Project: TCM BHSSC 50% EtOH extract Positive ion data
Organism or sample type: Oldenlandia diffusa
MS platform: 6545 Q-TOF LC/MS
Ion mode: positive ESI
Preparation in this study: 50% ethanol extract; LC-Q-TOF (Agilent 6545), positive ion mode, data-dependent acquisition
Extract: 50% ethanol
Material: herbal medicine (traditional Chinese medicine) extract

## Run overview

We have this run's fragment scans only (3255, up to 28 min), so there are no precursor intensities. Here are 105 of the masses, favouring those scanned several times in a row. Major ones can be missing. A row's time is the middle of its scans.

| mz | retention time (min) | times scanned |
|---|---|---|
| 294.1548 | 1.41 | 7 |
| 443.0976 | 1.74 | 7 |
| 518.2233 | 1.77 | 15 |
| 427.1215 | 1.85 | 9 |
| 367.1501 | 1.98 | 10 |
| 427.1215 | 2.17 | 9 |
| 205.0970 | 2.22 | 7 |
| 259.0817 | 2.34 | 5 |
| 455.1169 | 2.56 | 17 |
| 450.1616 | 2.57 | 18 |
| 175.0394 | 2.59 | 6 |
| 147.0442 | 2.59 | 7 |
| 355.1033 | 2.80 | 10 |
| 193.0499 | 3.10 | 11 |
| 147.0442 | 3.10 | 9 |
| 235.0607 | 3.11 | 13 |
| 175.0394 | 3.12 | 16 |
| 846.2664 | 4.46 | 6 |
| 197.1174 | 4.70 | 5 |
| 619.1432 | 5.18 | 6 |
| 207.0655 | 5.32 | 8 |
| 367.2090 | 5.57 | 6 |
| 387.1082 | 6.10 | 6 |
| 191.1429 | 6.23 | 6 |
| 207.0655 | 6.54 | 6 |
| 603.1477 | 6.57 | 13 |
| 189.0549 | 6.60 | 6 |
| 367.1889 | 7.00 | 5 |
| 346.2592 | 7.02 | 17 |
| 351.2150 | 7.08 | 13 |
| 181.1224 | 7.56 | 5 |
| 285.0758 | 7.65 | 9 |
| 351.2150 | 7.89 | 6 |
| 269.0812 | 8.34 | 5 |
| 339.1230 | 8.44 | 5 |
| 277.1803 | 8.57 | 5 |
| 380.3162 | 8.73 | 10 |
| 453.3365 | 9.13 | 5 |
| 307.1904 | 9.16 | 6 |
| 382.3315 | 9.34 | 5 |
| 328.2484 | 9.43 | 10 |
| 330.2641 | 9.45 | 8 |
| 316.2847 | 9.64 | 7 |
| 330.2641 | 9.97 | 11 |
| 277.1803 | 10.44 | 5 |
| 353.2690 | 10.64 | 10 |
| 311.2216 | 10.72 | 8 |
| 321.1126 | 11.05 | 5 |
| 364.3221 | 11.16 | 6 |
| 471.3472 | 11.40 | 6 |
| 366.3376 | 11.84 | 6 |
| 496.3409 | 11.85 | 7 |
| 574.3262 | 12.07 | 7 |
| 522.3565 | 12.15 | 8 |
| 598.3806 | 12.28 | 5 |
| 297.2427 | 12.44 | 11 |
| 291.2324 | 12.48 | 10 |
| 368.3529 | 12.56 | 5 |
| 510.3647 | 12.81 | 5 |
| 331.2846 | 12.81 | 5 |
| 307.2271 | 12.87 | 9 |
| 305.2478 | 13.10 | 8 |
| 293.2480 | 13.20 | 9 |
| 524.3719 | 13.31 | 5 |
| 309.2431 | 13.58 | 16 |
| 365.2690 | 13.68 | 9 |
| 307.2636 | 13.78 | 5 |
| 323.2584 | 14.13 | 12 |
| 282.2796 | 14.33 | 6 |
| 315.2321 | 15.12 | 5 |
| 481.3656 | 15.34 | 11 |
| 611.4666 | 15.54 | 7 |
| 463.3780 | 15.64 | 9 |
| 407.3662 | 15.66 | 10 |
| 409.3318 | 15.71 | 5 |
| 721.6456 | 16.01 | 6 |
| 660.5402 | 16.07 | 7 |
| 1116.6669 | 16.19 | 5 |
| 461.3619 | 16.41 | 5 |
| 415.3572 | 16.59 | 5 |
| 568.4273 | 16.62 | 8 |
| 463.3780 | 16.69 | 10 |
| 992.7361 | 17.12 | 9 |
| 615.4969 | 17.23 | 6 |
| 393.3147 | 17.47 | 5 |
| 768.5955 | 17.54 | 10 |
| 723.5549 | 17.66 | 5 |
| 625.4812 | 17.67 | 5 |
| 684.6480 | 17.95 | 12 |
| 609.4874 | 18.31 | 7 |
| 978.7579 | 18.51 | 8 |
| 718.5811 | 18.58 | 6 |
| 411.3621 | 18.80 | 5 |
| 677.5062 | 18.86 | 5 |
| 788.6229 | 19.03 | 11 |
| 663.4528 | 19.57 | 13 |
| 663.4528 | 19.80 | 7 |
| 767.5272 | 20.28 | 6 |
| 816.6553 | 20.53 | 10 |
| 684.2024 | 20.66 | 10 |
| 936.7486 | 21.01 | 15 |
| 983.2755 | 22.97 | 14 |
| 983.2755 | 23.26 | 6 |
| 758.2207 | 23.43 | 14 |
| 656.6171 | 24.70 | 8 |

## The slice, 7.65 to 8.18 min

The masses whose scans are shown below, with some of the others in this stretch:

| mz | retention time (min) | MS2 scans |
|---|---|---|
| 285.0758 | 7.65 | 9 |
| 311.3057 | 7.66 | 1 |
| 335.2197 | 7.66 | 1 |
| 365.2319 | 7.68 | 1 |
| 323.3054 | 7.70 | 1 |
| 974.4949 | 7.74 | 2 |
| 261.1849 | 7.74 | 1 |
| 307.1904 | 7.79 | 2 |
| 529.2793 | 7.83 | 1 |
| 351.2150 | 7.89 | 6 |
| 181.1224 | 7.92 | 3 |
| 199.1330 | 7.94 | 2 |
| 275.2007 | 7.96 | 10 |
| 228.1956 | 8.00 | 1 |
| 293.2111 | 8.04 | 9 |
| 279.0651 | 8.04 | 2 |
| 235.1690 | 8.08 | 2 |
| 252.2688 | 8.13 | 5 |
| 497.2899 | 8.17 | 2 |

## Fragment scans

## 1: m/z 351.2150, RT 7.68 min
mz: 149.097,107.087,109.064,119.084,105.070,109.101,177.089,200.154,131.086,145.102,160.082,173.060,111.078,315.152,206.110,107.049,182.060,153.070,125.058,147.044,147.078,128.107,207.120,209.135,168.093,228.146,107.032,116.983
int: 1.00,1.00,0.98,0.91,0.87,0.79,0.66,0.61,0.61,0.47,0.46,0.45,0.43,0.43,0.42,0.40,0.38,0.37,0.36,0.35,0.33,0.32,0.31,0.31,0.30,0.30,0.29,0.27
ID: Low-mass fragments fit 145.102 C11H13+, 131.086 C10H11+, 128.107 C7H14NO+, 119.084 C9H11+, 109.101 C8H13+, 107.049 C7H7O+, 105.070 C8H9+.

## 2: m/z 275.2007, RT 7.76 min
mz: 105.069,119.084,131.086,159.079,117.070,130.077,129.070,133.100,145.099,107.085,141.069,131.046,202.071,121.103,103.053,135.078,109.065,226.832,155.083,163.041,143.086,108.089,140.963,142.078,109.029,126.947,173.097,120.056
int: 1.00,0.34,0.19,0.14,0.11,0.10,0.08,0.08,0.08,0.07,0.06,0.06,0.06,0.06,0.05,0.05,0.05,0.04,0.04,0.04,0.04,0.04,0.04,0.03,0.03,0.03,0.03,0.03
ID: Composition C18H27O2+; not identified further.
Peak assignments: 159.079 = C11H11O+; 141.069 = C11H9+; 131.086 = C10H11+; 130.077 = C10H10+•; 129.070 = C10H9+; 119.084 = C9H11+; 117.070 = C9H9+; 107.085 = C8H11+; 105.069 = C8H9+; 103.053 = C8H7+

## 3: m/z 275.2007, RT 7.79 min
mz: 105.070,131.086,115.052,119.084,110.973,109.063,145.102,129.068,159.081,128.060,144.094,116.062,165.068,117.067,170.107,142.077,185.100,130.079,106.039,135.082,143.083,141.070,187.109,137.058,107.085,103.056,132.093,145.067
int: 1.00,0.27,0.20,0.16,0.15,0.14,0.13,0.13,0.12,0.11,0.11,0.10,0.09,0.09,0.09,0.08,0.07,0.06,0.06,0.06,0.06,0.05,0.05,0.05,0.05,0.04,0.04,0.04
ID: Composition C18H27O2+; not identified further. Another ion of the same compound would help confirm this.
Peak assignments: 159.081 = C11H11O+; 141.070 = C11H9+; 131.086 = C10H11+; 119.084 = C9H11+; 107.085 = C8H11+; 105.070 = C8H9+

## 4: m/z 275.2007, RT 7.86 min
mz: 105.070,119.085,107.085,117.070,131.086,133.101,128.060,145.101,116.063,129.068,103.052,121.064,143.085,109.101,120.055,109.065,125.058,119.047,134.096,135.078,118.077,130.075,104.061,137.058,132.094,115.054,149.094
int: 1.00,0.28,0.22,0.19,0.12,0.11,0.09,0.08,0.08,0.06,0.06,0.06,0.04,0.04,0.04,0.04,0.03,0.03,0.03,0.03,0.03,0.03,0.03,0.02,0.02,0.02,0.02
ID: Composition C18H27O2+; not identified further.
Peak assignments: 145.101 = C11H13+; 121.064 = C8H9O+; 119.085 = C9H11+; 117.070 = C9H9+; 107.085 = C8H11+; 105.070 = C8H9+

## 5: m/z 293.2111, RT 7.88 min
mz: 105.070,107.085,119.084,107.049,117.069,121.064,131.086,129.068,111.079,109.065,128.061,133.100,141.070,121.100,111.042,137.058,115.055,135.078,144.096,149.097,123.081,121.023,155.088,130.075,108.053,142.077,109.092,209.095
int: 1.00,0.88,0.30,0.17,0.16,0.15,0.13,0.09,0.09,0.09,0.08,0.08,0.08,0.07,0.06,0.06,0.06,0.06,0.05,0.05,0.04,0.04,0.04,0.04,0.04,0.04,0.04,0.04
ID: Ion C18H29O3+, likely [M+H]+ of C18H28O3; structure open.
Peak assignments: 141.070 = C11H9+; 131.086 = C10H11+; 129.068 = C10H9+; 121.064 = C8H9O+; 119.084 = C9H11+; 117.069 = C9H9+; 115.055 = C9H7+; 109.065 = C7H9O+; 107.085 = C8H11+; 107.049 = C7H7O+; 105.070 = C8H9+

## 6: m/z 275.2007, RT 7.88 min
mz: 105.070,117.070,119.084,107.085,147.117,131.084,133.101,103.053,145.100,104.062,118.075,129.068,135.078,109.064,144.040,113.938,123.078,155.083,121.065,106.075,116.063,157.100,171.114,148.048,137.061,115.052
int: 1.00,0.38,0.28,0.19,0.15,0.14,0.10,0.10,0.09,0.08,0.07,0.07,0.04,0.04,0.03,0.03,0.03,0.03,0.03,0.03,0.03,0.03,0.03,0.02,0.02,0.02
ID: Composition C18H27O2+; not identified further.
Peak assignments: 147.117 = C11H15+; 145.100 = C11H13+; 131.084 = C10H11+; 119.084 = C9H11+; 117.070 = C9H9+; 107.085 = C8H11+; 105.070 = C8H9+; 103.053 = C8H7+

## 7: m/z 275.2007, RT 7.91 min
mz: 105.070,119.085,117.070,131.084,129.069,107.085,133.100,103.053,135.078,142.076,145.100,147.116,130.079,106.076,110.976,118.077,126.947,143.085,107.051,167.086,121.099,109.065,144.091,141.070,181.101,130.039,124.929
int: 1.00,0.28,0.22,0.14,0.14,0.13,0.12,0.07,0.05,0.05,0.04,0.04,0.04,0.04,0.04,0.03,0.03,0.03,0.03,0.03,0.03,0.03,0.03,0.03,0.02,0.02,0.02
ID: Composition C18H27O2+; not identified further.
Peak assignments: 147.116 = C11H15+; 131.084 = C10H11+; 129.069 = C10H9+; 119.085 = C9H11+; 117.070 = C9H9+; 107.085 = C8H11+; 105.070 = C8H9+; 103.053 = C8H7+

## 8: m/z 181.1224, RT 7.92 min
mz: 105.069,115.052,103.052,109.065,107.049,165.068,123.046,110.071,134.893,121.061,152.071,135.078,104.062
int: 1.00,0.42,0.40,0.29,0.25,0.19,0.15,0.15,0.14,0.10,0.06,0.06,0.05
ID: Ion C11H17O2+, likely [M+H]+ of C11H16O2; structure open.
Peak assignments: 109.065 = C7H9O+; 107.049 = C7H7O+; 105.069 = C8H9+
Ranked candidates for C11H16O2 [M+H]+: 1-(2,6-dimethylphenoxy)propan-2-ol, Cc1cccc(C)c1OCC(C)O 17%; other 83%

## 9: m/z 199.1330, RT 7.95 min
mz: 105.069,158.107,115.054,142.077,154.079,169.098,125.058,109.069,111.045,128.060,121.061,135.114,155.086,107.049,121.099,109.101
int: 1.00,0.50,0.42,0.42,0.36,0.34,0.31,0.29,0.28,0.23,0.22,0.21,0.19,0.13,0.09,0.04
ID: Best ion formula, uncertain: C11H19O3+. Some main peaks are unassigned, so the spectrum may be mixed.

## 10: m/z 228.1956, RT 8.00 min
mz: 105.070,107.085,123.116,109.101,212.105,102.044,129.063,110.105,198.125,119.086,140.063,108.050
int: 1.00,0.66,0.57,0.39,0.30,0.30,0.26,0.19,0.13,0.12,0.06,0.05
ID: Composition C13H26NO2+; not identified further.
Peak assignments: 123.116 = C9H15+; 119.086 = C9H11+; 109.101 = C8H13+; 107.085 = C8H11+; 105.070 = C8H9+

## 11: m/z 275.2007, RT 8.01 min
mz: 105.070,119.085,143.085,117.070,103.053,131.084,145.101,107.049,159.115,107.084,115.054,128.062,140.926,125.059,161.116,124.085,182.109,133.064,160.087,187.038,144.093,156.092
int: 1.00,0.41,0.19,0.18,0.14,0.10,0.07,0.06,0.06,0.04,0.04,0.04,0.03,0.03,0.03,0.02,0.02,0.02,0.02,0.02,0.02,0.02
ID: Composition C18H27O2+; not identified further.
Peak assignments: 145.101 = C11H13+; 143.085 = C11H11+; 119.085 = C9H11+; 117.070 = C9H9+; 115.054 = C9H7+; 107.084 = C8H11+; 107.049 = C7H7O+; 105.070 = C8H9+

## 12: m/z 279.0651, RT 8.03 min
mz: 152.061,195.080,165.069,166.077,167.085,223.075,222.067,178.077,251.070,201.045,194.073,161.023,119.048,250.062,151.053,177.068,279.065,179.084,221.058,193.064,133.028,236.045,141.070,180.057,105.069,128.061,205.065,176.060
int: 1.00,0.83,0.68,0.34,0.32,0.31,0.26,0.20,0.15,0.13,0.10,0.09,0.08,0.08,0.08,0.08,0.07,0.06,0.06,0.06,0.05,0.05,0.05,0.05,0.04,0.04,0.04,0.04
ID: Composition C17H11O4+; not identified further.
Peak assignments: 279.065 = C17H11O4+ precursor; 251.070 = C16H11O3+; 223.075 = C15H11O2+; 222.067 = C15H10O2+•; 221.058 = C15H9O2+; 195.080 = C14H11O+; 193.064 = C14H9O+; 178.077 = C14H10+•; 177.068 = C14H9+; 165.069 = C13H9+; 161.023 = C9H5O3+; 152.061 = C12H8+•; 151.053 = C12H7+; 133.028 = C8H5O2+

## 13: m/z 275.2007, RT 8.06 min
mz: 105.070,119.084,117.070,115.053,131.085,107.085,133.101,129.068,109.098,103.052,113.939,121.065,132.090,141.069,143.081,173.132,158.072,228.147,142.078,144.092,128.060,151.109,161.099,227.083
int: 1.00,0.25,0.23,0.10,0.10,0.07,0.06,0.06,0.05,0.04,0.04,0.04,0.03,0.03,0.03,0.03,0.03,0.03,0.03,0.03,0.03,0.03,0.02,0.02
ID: Composition C18H27O2+; not identified further.
Peak assignments: 131.085 = C10H11+; 119.084 = C9H11+; 117.070 = C9H9+; 115.053 = C9H7+; 107.085 = C8H11+; 105.070 = C8H9+

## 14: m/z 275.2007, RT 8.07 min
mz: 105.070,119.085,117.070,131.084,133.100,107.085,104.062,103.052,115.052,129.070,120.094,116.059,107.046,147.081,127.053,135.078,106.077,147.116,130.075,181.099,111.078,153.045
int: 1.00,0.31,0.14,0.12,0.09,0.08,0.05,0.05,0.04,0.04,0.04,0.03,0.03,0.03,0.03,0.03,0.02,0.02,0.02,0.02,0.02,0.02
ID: Composition C18H27O2+; not identified further.
Peak assignments: 129.070 = C10H9+; 119.085 = C9H11+; 117.070 = C9H9+; 107.085 = C8H11+; 105.070 = C8H9+

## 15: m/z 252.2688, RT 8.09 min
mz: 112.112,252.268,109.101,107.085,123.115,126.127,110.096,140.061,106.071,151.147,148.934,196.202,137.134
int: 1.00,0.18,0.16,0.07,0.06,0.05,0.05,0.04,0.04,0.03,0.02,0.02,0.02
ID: Composition C17H34N+; not identified further.
Peak assignments: 252.268 = C17H34N+ precursor; 126.127 = C8H16N+; 112.112 = C7H14N+; 110.096 = C7H12N+; 109.101 = C8H13+; 107.085 = C8H11+

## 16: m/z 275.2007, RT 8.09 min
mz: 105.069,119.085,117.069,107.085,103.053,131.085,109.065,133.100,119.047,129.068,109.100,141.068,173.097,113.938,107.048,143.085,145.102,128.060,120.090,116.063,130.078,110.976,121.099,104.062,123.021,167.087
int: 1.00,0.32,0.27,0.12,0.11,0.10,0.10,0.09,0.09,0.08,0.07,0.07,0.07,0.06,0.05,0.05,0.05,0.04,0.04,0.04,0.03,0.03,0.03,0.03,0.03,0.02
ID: Composition C18H27O2+; not identified further.
Peak assignments: 143.085 = C11H11+; 131.085 = C10H11+; 119.085 = C9H11+; 117.069 = C9H9+; 109.100 = C8H13+; 109.065 = C7H9O+; 107.085 = C8H11+; 105.069 = C8H9+; 103.053 = C8H7+

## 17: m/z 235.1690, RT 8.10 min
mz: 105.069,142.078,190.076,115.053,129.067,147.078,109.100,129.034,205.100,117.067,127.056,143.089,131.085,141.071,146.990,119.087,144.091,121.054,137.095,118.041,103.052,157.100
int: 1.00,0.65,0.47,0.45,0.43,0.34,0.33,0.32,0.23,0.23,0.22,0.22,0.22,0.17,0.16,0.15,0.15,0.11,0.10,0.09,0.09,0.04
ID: Best ion formula, uncertain: C15H23O2+. Some main peaks are unassigned, so the spectrum may be mixed.

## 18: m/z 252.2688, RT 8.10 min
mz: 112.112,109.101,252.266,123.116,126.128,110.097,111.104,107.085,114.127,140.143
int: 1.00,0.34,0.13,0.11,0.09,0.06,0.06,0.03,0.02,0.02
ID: Composition C17H34N+; not identified further.
Peak assignments: 252.266 = C17H34N+ precursor; 126.128 = C8H16N+; 123.116 = C9H15+; 112.112 = C7H14N+; 110.097 = C7H12N+; 109.101 = C8H13+

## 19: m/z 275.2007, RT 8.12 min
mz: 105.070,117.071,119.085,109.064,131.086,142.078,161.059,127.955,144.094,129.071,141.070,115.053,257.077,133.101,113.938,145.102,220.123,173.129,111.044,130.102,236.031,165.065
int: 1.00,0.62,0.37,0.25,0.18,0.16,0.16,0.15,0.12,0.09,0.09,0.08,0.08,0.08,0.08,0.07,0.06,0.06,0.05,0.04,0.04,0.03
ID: Composition C18H27O2+; not identified further.
Peak assignments: 161.059 = C10H9O2+; 145.102 = C11H13+; 142.078 = C11H10+•; 141.070 = C11H9+; 131.086 = C10H11+; 119.085 = C9H11+; 115.053 = C9H7+; 111.044 = C6H7O2+; 109.064 = C7H9O+; 105.070 = C8H9+

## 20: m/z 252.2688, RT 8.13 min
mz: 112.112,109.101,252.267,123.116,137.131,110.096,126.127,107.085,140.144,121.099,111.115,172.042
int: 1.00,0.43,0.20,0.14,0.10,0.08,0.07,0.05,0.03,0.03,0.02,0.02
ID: Composition C17H34N+; not identified further.
Peak assignments: 252.267 = C17H34N+ precursor; 137.131 = C10H17+; 126.127 = C8H16N+; 123.116 = C9H15+; 112.112 = C7H14N+; 110.096 = C7H12N+; 109.101 = C8H13+; 107.085 = C8H11+

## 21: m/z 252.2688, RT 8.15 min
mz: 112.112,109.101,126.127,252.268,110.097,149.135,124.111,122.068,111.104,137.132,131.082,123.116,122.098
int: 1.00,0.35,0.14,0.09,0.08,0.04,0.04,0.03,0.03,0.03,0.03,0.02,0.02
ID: Composition C17H34N+; not identified further.
Peak assignments: 252.268 = C17H34N+ precursor; 126.127 = C8H16N+; 112.112 = C7H14N+; 110.097 = C7H12N+; 109.101 = C8H13+

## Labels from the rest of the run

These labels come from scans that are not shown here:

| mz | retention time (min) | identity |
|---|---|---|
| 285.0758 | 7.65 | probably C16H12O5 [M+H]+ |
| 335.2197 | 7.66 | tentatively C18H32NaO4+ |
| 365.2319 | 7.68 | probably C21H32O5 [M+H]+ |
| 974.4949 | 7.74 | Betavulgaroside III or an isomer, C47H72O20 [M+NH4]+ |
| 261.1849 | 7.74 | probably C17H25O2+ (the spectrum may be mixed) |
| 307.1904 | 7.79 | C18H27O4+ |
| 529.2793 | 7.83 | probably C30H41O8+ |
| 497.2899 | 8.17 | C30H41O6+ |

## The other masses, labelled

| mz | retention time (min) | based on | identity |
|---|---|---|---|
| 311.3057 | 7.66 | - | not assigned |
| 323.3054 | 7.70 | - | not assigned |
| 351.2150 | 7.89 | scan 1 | not assigned |
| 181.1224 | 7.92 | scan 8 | probably C11H16O2 [M+H]+ |
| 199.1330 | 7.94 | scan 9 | tentatively C11H19O3+ (the spectrum may be mixed) |
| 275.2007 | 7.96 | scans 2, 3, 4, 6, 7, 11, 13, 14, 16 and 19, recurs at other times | C18H27O2+ (perhaps background, or a peak's tail) |
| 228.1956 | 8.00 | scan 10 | C13H26NO2+ |
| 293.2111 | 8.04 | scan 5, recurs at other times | probably C18H28O3 [M+H]+ (perhaps background, or a peak's tail) |
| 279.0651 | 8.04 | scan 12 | C17H11O4+ |
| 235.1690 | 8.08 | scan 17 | tentatively C15H23O2+ (the spectrum may be mixed) |
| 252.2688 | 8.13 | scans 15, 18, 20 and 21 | C17H34N+ |